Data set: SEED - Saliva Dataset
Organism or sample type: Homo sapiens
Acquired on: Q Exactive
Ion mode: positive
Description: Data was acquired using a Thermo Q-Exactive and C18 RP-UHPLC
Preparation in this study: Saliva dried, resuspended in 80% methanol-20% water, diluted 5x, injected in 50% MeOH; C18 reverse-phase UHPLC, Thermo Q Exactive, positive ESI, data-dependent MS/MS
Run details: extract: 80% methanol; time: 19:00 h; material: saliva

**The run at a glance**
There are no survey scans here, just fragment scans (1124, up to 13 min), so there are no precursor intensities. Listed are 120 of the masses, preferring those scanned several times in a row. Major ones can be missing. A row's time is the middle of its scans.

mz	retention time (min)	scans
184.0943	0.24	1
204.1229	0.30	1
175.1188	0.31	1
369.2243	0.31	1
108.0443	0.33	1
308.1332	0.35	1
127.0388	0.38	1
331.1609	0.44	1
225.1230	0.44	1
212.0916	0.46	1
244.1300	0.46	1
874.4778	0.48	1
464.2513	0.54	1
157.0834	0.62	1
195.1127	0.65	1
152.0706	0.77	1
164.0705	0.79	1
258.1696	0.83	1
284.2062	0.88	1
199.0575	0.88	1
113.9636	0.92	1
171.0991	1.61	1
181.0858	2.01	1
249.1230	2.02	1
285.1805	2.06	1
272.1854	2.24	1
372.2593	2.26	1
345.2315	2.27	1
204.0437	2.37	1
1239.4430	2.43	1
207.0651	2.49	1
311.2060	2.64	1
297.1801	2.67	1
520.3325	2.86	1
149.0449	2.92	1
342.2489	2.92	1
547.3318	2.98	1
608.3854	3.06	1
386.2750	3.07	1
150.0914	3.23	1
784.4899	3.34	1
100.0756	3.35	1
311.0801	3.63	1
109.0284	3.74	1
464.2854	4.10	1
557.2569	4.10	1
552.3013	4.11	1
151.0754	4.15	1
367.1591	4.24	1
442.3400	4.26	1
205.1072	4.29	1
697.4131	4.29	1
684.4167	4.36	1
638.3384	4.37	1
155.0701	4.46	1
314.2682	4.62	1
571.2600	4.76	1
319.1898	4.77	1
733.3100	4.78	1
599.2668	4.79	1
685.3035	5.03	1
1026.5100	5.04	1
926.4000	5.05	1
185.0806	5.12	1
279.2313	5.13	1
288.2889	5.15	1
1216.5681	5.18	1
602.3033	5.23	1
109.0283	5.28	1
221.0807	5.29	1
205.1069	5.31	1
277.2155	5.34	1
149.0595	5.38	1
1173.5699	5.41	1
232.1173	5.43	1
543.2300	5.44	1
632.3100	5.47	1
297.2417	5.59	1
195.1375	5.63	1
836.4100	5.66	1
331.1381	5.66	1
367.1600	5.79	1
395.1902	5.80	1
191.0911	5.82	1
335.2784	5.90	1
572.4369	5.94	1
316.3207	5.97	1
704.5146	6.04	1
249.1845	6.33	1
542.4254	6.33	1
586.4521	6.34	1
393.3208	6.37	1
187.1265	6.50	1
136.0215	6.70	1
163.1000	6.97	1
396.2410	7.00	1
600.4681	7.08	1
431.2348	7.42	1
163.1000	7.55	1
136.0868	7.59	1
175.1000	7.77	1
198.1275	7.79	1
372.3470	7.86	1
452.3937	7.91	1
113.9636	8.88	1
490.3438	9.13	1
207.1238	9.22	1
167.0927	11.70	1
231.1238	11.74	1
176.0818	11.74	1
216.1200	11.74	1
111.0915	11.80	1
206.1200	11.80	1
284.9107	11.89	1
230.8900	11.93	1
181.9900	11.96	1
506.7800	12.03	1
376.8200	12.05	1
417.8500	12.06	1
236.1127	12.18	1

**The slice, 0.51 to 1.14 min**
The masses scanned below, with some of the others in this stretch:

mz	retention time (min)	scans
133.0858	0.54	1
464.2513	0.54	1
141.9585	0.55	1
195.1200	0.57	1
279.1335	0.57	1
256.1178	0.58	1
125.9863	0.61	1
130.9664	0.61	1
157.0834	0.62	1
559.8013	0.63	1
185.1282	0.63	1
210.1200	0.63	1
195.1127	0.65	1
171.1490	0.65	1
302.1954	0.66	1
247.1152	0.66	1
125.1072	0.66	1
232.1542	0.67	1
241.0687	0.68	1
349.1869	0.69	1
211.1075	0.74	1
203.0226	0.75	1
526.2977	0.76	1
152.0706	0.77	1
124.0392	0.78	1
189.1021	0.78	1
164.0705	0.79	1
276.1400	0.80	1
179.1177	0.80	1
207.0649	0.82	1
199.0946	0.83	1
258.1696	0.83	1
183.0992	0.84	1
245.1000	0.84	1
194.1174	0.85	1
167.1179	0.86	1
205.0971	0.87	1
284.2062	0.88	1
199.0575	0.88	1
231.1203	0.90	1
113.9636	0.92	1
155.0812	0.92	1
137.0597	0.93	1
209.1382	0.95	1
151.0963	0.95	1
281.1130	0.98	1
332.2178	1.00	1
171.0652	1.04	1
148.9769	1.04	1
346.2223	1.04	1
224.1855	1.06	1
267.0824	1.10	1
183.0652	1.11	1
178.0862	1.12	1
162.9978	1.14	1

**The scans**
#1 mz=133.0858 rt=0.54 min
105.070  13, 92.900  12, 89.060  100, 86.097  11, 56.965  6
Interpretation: Fragments with one fitting formula: 89.060 C4H9O2+.

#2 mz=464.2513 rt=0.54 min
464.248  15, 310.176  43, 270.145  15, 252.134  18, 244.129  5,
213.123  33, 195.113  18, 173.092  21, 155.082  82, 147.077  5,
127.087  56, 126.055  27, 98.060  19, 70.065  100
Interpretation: Likely NCC(=O)N1CCCC1C(=O)N1CCCC1C(=O)N1CCCC1C(=O)N1CCCC1C(=O)O or a close isomer (C22H33N5O6, [M+H]+). Likely class: Polypeptides.
Peak assignments:
m/z 464.248 precursor
m/z 310.176 C15H24N3O4+
m/z 270.145 C12H20N3O4+
m/z 252.134 C12H18N3O3+
m/z 244.129 C10H18N3O4+
m/z 213.123 C10H17N2O3+
m/z 195.113 C10H15N2O2+
m/z 173.092 C7H13N2O3+
m/z 155.082 C7H11N2O2+
m/z 147.077 C5H11N2O3+
m/z 127.087 C6H11N2O+
m/z 126.055 C6H8NO2+
m/z 98.060 C5H8NO+
m/z 70.065 C4H8N+

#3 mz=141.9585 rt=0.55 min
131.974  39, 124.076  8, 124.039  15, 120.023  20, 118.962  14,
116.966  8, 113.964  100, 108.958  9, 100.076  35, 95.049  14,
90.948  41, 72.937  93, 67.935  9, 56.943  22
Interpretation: Likely iron adduct ion: FeC3H4NO2+.

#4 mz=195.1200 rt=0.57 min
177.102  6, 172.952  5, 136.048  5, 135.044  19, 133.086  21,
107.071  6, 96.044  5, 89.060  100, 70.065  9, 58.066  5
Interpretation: Fragments with one fitting formula: 70.065 C4H8N+.

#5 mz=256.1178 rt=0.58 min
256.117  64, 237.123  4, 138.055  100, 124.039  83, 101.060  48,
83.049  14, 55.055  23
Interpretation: Ion formula probably C12H18NO5+. Another ion of the same compound would help confirm this.
Peak assignments:
m/z 256.117 precursor
m/z 138.055 C7H8NO2+
m/z 124.039 C6H6NO2+
m/z 101.060 C5H9O2+
m/z 83.049 C5H7O+
m/z 55.055 C4H7+

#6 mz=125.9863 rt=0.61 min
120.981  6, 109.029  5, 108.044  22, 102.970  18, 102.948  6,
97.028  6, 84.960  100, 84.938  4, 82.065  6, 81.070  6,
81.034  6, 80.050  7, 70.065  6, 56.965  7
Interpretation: Likely calcium adduct ion: CaC3H4NO2+.

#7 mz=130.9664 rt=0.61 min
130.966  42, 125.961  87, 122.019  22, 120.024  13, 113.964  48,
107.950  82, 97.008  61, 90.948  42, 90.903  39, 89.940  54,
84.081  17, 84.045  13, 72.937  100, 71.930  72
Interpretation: Likely iron adduct ion: FeC2H5NO2+.

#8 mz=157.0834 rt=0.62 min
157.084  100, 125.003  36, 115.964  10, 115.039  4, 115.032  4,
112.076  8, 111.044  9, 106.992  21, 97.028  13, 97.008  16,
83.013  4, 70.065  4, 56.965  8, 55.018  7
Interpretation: Ion formula probably C6H14NaO3+. This scan alone may not settle the call.

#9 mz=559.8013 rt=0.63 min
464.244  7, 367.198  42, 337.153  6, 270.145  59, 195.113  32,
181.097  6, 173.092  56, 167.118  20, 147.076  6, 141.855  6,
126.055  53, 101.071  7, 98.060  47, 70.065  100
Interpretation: Fragments with one fitting formula: 173.092 C7H13N2O3+, 167.118 C9H15N2O+, 147.076 C5H11N2O3+, 126.055 C6H8NO2+, 101.071 C4H9N2O+, 98.060 C5H8NO+, 70.065 C4H8N+.

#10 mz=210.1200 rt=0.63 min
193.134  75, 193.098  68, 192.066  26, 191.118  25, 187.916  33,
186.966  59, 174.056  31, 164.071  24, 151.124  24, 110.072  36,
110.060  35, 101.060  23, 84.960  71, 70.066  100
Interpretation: Fragments with one fitting formula: 151.124 C9H15N2+, 101.060 C5H9O2+, 70.066 C4H8N+.

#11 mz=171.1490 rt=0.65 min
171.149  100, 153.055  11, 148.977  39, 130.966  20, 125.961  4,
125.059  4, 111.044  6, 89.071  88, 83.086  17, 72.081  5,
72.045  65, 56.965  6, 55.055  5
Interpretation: Tentatively 3-Cyclohexyl-1,1-dimethylurea, CN(C)C(=O)NC1CCCCC1 (C9H18N2O, [M+H]+).
Peak assignments:
m/z 171.149 precursor
m/z 89.071 C3H9N2O+ (C6H10 lost)
m/z 83.086 C6H11+ (C3H8N2O lost)
m/z 72.081 C4H10N+ (C5H9NO lost)
m/z 72.045 C3H6NO+ (C6H13N lost)
m/z 55.055 C4H7+
Chance of each structure for C9H18N2O [M+H]+:
3-Cyclohexyl-1,1-dimethylurea, CN(C)C(=O)NC1CCCCC1 0.57
none of these 0.43

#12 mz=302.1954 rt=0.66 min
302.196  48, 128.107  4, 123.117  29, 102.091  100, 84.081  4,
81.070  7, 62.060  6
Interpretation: Tentatively CC1(C)CC(OC(=O)CCC(=O)O)CC(C)(C)N1CCO (C15H27NO5, [M+H]+).
Peak assignments:
m/z 302.196 precursor
m/z 128.107 C7H14NO+
m/z 123.117 C9H15+
m/z 102.091 C5H12NO+
m/z 84.081 C5H10N+
m/z 81.070 C6H9+
m/z 62.060 C2H8NO+
Chance of each structure for C15H27NO5 [M+H]+:
CC1(C)CC(OC(=O)CCC(=O)O)CC(C)(C)N1CCO 0.66
CC1(C)CC(O)CC(C)(C)N1CCOC(=O)CCC(=O)O 0.05
CCON1C(C)(C)CC(OC(=O)CCC(=O)O)CC1(C)C 0.04
CC(O)N1C(C)(C)CC(OC(=O)CCC(=O)O)CC1(C)C 0.03
none of these 0.22

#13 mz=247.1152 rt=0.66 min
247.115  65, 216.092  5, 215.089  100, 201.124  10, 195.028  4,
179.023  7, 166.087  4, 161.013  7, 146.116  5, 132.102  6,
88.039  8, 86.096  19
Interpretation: Mass differences fit CH4O to 215.089. Fragments with one fitting formula: 88.039 C3H6NO2+, 86.096 C5H12N+.

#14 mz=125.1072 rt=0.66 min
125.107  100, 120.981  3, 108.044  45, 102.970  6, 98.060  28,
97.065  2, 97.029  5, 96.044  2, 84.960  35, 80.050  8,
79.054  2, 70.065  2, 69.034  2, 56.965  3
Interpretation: The ion is C7H13N2+. This scan alone may not settle the call. Some main peaks are unassigned, so the spectrum may be mixed.

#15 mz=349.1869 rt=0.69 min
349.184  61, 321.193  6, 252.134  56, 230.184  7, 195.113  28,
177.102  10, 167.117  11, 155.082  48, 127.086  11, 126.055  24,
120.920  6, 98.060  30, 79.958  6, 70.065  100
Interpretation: Tentative formulas, best first: C17H25N4O4+ 0.72. The first would be C17H24N4O4 as [M+H]+. Under C17H25N4O4+: fragment formulas: 321.193 C16H25N4O3+, 252.134 C12H18N3O3+, 195.113 C10H15N2O2+, 177.102 C10H13N2O+, 167.117 C9H15N2O+, 155.082 C7H11N2O2+, 127.086 C6H11N2O+, 126.055 C6H8NO2+, 98.060 C5H8NO+, 70.065 C4H8N+.

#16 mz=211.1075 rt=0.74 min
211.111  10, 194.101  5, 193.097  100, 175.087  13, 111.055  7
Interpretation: Ion C10H15N2O3+, likely [M+H]+ of C10H14N2O3; structure open.
Peak assignments:
m/z 193.097 C10H13N2O2+ (H2O lost)
m/z 175.087 C10H11N2O+ (2 H2O lost)
m/z 111.055 C5H7N2O+

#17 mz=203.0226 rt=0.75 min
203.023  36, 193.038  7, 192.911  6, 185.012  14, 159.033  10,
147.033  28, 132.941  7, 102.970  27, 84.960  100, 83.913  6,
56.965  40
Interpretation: Likely calcium adduct ion: CaC6H11O5+.

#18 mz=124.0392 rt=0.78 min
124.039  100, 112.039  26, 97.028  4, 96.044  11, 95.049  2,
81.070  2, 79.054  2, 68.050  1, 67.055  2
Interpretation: The ion is C6H6NO2+.
Peak assignments:
m/z 124.039 precursor
m/z 97.028 C5H5O2+ (HCN lost)
m/z 96.044 C5H6NO+ (CO lost)
m/z 68.050 C4H6N+ (C2O2 lost)
Chance of each structure for C6H5NO2 [M+H]+:
5-hydroxypyridine-2-carbaldehyde, O=Cc1ccc(O)cn1 0.10
3-hydroxypyridine-2-carbaldehyde, O=Cc1ncccc1O 0.04
4-oxo-1H-pyridine-2-carbaldehyde, O=Cc1cc(=O)cc[nH]1 0.04
[1,3]dioxolo[4,5-b]pyridine, c1cnc2c(c1)OCO2 0.04
none of these 0.78

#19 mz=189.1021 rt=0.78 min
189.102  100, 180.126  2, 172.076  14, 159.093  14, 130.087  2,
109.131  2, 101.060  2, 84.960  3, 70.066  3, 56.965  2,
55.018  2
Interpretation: Ion C11H13N2O+, likely [M+H]+ of C11H12N2O; structure open.
Peak assignments:
m/z 189.102 precursor
m/z 172.076 C11H10NO+ (NH3 lost)
m/z 159.093 C10H11N2+ (CH2O lost)
m/z 70.066 C4H8N+
m/z 55.018 C3H3O+
Chance of each structure for C11H12N2O [M+H]+:
(2-amino-7-methylquinolin-4-yl)methanol, Cc1ccc2c(CO)cc(N)nc2c1 0.14
2,8-dimethyl-1,4-dihydroquinazoline-4-carbaldehyde, CC1=NC(C=O)c2cccc(C)c2N1 0.08
none of these 0.78

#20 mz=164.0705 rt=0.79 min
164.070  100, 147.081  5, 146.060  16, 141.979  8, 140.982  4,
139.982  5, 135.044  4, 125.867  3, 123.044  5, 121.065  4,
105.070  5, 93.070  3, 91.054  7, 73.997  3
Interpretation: Ion C9H10NO2+, likely [M+H]+ of C9H9NO2; structure open.
Peak assignments:
m/z 164.070 precursor
m/z 146.060 C9H8NO+ (H2O lost)
m/z 135.044 C8H7O2+ (CH3N lost)
m/z 123.044 C7H7O2+ (C2H3N lost)
m/z 121.065 C8H9O+ (HNCO lost)
m/z 105.070 C8H9+ (CHNO2 lost)
m/z 93.070 C7H9+ (C2HNO2 lost)
m/z 91.054 C7H7+ (C2H3NO2 lost)
Chance of each structure for C9H9NO2 [M+H]+:
o-nitrosopropiophenone, CCC(=O)c1ccccc1N=O 0.11
none of these 0.89

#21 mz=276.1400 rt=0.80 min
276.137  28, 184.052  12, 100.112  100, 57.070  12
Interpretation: Fragments with one fitting formula: 100.112 C6H14N+, 57.070 C4H9+.

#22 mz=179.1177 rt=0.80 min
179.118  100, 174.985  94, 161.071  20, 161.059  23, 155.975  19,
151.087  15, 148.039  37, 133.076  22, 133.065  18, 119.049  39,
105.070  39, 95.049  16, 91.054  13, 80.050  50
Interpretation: Ion formula probably C10H15N2O+.

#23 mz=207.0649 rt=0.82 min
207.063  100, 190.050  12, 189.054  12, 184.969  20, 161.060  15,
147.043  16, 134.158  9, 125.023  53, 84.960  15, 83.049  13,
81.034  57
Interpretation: Mass differences fit H2O to 189.054, CH2O2 to 161.060, C2H4O2 to 147.043. Fragments with one fitting formula: 125.023 C6H5O3+, 83.049 C5H7O+, 81.034 C5H5O+.

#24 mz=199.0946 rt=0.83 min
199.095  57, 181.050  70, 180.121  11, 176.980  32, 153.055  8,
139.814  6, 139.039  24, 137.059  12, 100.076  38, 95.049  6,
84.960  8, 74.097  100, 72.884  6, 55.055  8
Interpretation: Fragments with one fitting formula: 153.055 C8H9O3+, 139.039 C7H7O3+, 95.049 C6H7O+.

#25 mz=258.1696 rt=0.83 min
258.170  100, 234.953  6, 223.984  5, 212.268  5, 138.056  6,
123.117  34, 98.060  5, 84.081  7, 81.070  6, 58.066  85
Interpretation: Ion C13H24NO4+, likely [M+H]+ of C13H23NO4; structure open.
Peak assignments:
m/z 258.170 precursor
m/z 123.117 C9H15+
m/z 98.060 C5H8NO+
m/z 84.081 C5H10N+
m/z 81.070 C6H9+
m/z 58.066 C3H8N+
Chance of each structure for C13H23NO4 [M+H]+:
4-oxo-4-(2,2,6,6-tetramethylpiperidin-4-yl)oxybutanoic acid, CC1(C)CC(OC(=O)CCC(=O)O)CC(C)(C)N1 0.39
COC(=O)CC(=O)OC1CC(C)(C)NC(C)(C)C1 0.07
none of these 0.54

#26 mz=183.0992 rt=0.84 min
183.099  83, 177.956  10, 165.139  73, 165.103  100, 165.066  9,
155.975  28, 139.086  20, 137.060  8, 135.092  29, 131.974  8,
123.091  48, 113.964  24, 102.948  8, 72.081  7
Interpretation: Likely inorganic or metal-containing ion. This scan alone may not settle the call.

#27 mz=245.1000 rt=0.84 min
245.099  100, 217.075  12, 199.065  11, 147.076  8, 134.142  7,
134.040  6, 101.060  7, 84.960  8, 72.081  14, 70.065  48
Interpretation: Fragments with one fitting formula: 101.060 C5H9O2+, 72.081 C4H10N+, 70.065 C4H8N+.

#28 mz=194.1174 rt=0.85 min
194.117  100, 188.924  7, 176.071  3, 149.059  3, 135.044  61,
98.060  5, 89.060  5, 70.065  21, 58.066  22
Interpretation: Tentatively (4-carboxyphenyl)methyl-trimethylazanium, C[N+](C)(C)Cc1ccc(C(=O)O)cc1 (C11H16NO2, [M]+).
Peak assignments:
m/z 194.117 precursor
m/z 149.059 C9H9O2+ (C2H7N lost)
m/z 135.044 C8H7O2+ (C3H9N lost)
m/z 98.060 C5H8NO+ (C6H8O lost)
m/z 70.065 C4H8N+
m/z 58.066 C3H8N+
Chance of each structure for C11H16NO2 [M]+:
(4-carboxyphenyl)methyl-trimethylazanium, C[N+](C)(C)Cc1ccc(C(=O)O)cc1 0.54
(3-carboxyphenyl)methyl-trimethylazanium, C[N+](C)(C)Cc1cccc(C(=O)O)c1 0.06
none of these 0.40

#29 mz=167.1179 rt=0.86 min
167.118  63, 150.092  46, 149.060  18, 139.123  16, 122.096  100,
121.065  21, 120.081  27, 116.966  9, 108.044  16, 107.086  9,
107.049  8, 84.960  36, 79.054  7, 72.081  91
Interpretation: The ion is C9H15N2O+.
Peak assignments:
m/z 167.118 precursor
m/z 150.092 C9H12NO+ (NH3 lost)
m/z 139.123 C8H15N2+ (CO lost)
m/z 122.096 C8H12N+ (CH3NO lost)
m/z 121.065 C8H9O+ (CH6N2 lost)
m/z 120.081 C8H10N+ (CH5NO lost)
m/z 108.044 C6H6NO+ (C3H9N lost)
m/z 107.086 C8H11+ (CH4N2O lost)
m/z 107.049 C7H7O+ (C2H8N2 lost)
m/z 79.054 C6H7+ (C3H8N2O lost)
m/z 72.081 C4H10N+ (C5H5NO lost)
Chance of each structure for C9H14N2O [M+H]+:
NCCCCn1cccc1C=O (in silico) 0.12
NCCCCc1ccc(C=O)[nH]1 (in silico) 0.04
none of these 0.84

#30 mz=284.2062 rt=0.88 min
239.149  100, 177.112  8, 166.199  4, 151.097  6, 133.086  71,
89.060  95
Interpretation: Tentatively 3,6,9,12,15-Pentaoxaheptadecan-1-ol, CCOCCOCCOCCOCCOCCO (C12H26O6, [M+NH4]+). Likely class: Organooxygen compounds.
Peak assignments:
m/z 239.149 C10H23O6+ (C2H7N lost)
m/z 151.097 C6H15O4+
m/z 133.086 C6H13O3+
m/z 89.060 C4H9O2+
Chance of each structure for C12H26O6 [M+NH4]+:
3,6,9,12,15-Pentaoxaheptadecan-1-ol, CCOCCOCCOCCOCCOCCO 0.54
none of these 0.46

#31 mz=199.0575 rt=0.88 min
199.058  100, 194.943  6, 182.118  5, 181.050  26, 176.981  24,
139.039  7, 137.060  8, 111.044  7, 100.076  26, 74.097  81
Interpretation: Unknown.

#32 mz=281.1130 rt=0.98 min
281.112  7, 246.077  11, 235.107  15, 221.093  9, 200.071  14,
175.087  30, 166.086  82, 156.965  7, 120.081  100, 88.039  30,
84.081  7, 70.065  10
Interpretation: Neutral formula C13H16N2O5 ([M+H]+); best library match Asp-Phe, SMILES NC(CC(=O)O)C(O)=NC(Cc1ccccc1)C(=O)O. Class: Carboxylic acids and derivatives.
Peak assignments:
m/z 281.112 precursor
m/z 246.077 C13H12NO4+ (H2O + NH3 lost)
m/z 235.107 C12H15N2O3+ (CH2O2 lost)
m/z 221.093 C11H13N2O3+ (C2H4O2 lost)
m/z 200.071 C12H10NO2+
m/z 175.087 C10H11N2O+
m/z 166.086 C9H12NO2+
m/z 120.081 C8H10N+ phenylalanine immonium
m/z 88.039 C3H6NO2+

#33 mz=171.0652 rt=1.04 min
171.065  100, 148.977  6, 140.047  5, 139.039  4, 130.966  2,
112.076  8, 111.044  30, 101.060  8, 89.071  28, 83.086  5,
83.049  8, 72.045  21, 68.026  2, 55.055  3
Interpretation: Ion C8H11O4+, likely [M+H]+ of C8H10O4; structure open.
Peak assignments:
m/z 171.065 precursor
m/z 140.047 C7H8O3+•
m/z 139.039 C7H7O3+ (CH4O lost)
m/z 111.044 C6H7O2+ (C2H4O2 lost)
m/z 101.060 C5H9O2+ (C3H2O2 lost)
m/z 83.086 C6H11+ (C2O4 lost)
m/z 83.049 C5H7O+ (C3H4O3 lost)
m/z 55.055 C4H7+
Chance of each structure for C8H10O4 [M+H]+:
COc1cc(O)cc(OC)c1O 0.06
2,5-dimethoxybenzene-1,3-diol, COc1cc(O)c(OC)c(O)c1 0.04
3,5-dimethoxybenzene-1,2-diol, COc1cc(O)c(O)c(OC)c1 0.04
none of these 0.86

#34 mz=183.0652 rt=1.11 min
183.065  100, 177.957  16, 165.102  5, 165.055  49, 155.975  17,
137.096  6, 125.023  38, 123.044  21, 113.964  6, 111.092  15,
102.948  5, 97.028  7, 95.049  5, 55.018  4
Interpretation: Ion C9H11O4+, likely [M+H]+ of C9H10O4; structure open.
Peak assignments:
m/z 183.065 precursor
m/z 165.055 C9H9O3+ (H2O lost)
m/z 125.023 C6H5O3+ (C3H6O lost)
m/z 123.044 C7H7O2+ (C2H4O2 lost)
m/z 97.028 C5H5O2+ (C4H6O2 lost)
m/z 95.049 C6H7O+ (C3H4O3 lost)
m/z 55.018 C3H3O+

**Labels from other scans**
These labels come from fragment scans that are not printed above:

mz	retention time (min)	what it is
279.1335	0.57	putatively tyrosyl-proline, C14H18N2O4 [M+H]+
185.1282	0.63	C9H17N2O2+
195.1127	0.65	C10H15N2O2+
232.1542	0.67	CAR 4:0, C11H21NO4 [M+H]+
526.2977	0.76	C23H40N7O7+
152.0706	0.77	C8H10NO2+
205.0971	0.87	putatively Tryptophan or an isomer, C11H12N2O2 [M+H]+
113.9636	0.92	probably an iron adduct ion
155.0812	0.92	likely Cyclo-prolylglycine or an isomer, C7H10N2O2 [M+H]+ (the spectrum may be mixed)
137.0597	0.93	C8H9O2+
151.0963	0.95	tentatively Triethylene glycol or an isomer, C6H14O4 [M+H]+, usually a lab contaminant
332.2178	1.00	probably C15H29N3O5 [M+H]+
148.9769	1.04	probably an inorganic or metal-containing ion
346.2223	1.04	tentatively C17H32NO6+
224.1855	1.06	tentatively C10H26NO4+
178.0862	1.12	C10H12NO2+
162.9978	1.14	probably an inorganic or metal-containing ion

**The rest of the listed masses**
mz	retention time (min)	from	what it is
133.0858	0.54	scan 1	unknown
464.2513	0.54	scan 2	likely NCC(=O)N1CCCC1C(=O)N1CCCC1C(=O)N1CCCC1C(=O)N1CCCC1C(=O)O or an isomer, C22H33N5O6 [M+H]+
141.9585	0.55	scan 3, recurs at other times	probably an iron adduct ion (perhaps background, or a peak's tail)
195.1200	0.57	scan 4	unknown
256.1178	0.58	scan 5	tentatively C12H18NO5+
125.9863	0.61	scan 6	probably a calcium adduct ion
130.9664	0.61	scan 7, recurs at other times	probably an iron adduct ion (perhaps background, or a peak's tail)
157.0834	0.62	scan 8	tentatively C6H14NaO3+
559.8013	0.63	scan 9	unknown
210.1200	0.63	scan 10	unknown
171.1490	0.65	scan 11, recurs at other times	tentatively 3-Cyclohexyl-1,1-dimethylurea, C9H18N2O [M+H]+ (perhaps background, or a peak's tail)
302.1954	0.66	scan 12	tentatively CC1(C)CC(OC(=O)CCC(=O)O)CC(C)(C)N1CCO, C15H27NO5 [M+H]+, usually a lab contaminant
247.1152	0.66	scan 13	unknown
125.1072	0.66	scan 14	probably C7H13N2+ (the spectrum may be mixed)
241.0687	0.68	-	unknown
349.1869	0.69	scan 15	unknown
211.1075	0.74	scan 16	probably C10H14N2O3 [M+H]+
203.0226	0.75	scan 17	probably a calcium adduct ion
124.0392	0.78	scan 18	C6H6NO2+
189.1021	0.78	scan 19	probably C11H12N2O [M+H]+
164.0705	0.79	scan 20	probably C9H9NO2 [M+H]+
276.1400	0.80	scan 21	unknown
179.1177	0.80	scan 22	tentatively C10H15N2O+
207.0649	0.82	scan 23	unknown
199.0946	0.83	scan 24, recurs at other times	unknown (perhaps background, or a peak's tail)
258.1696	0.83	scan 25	probably C13H23NO4 [M+H]+
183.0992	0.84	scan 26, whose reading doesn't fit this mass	unknown
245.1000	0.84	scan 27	unknown
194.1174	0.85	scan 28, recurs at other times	tentatively (4-carboxyphenyl)methyl-trimethylazanium, C11H16NO2 [M]+, usually a lab contaminant (perhaps background, or a peak's tail)
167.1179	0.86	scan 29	C9H15N2O+
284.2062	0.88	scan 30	tentatively 3,6,9,12,15-Pentaoxaheptadecan-1-ol, C12H26O6 [M+NH4]+, usually a lab contaminant
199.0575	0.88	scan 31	unknown
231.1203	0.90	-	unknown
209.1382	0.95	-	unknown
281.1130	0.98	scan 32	putatively Asp-Phe, C13H16N2O5 [M+H]+
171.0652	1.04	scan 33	probably C8H10O4 [M+H]+
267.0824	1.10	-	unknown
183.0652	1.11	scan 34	probably C9H10O4 [M+H]+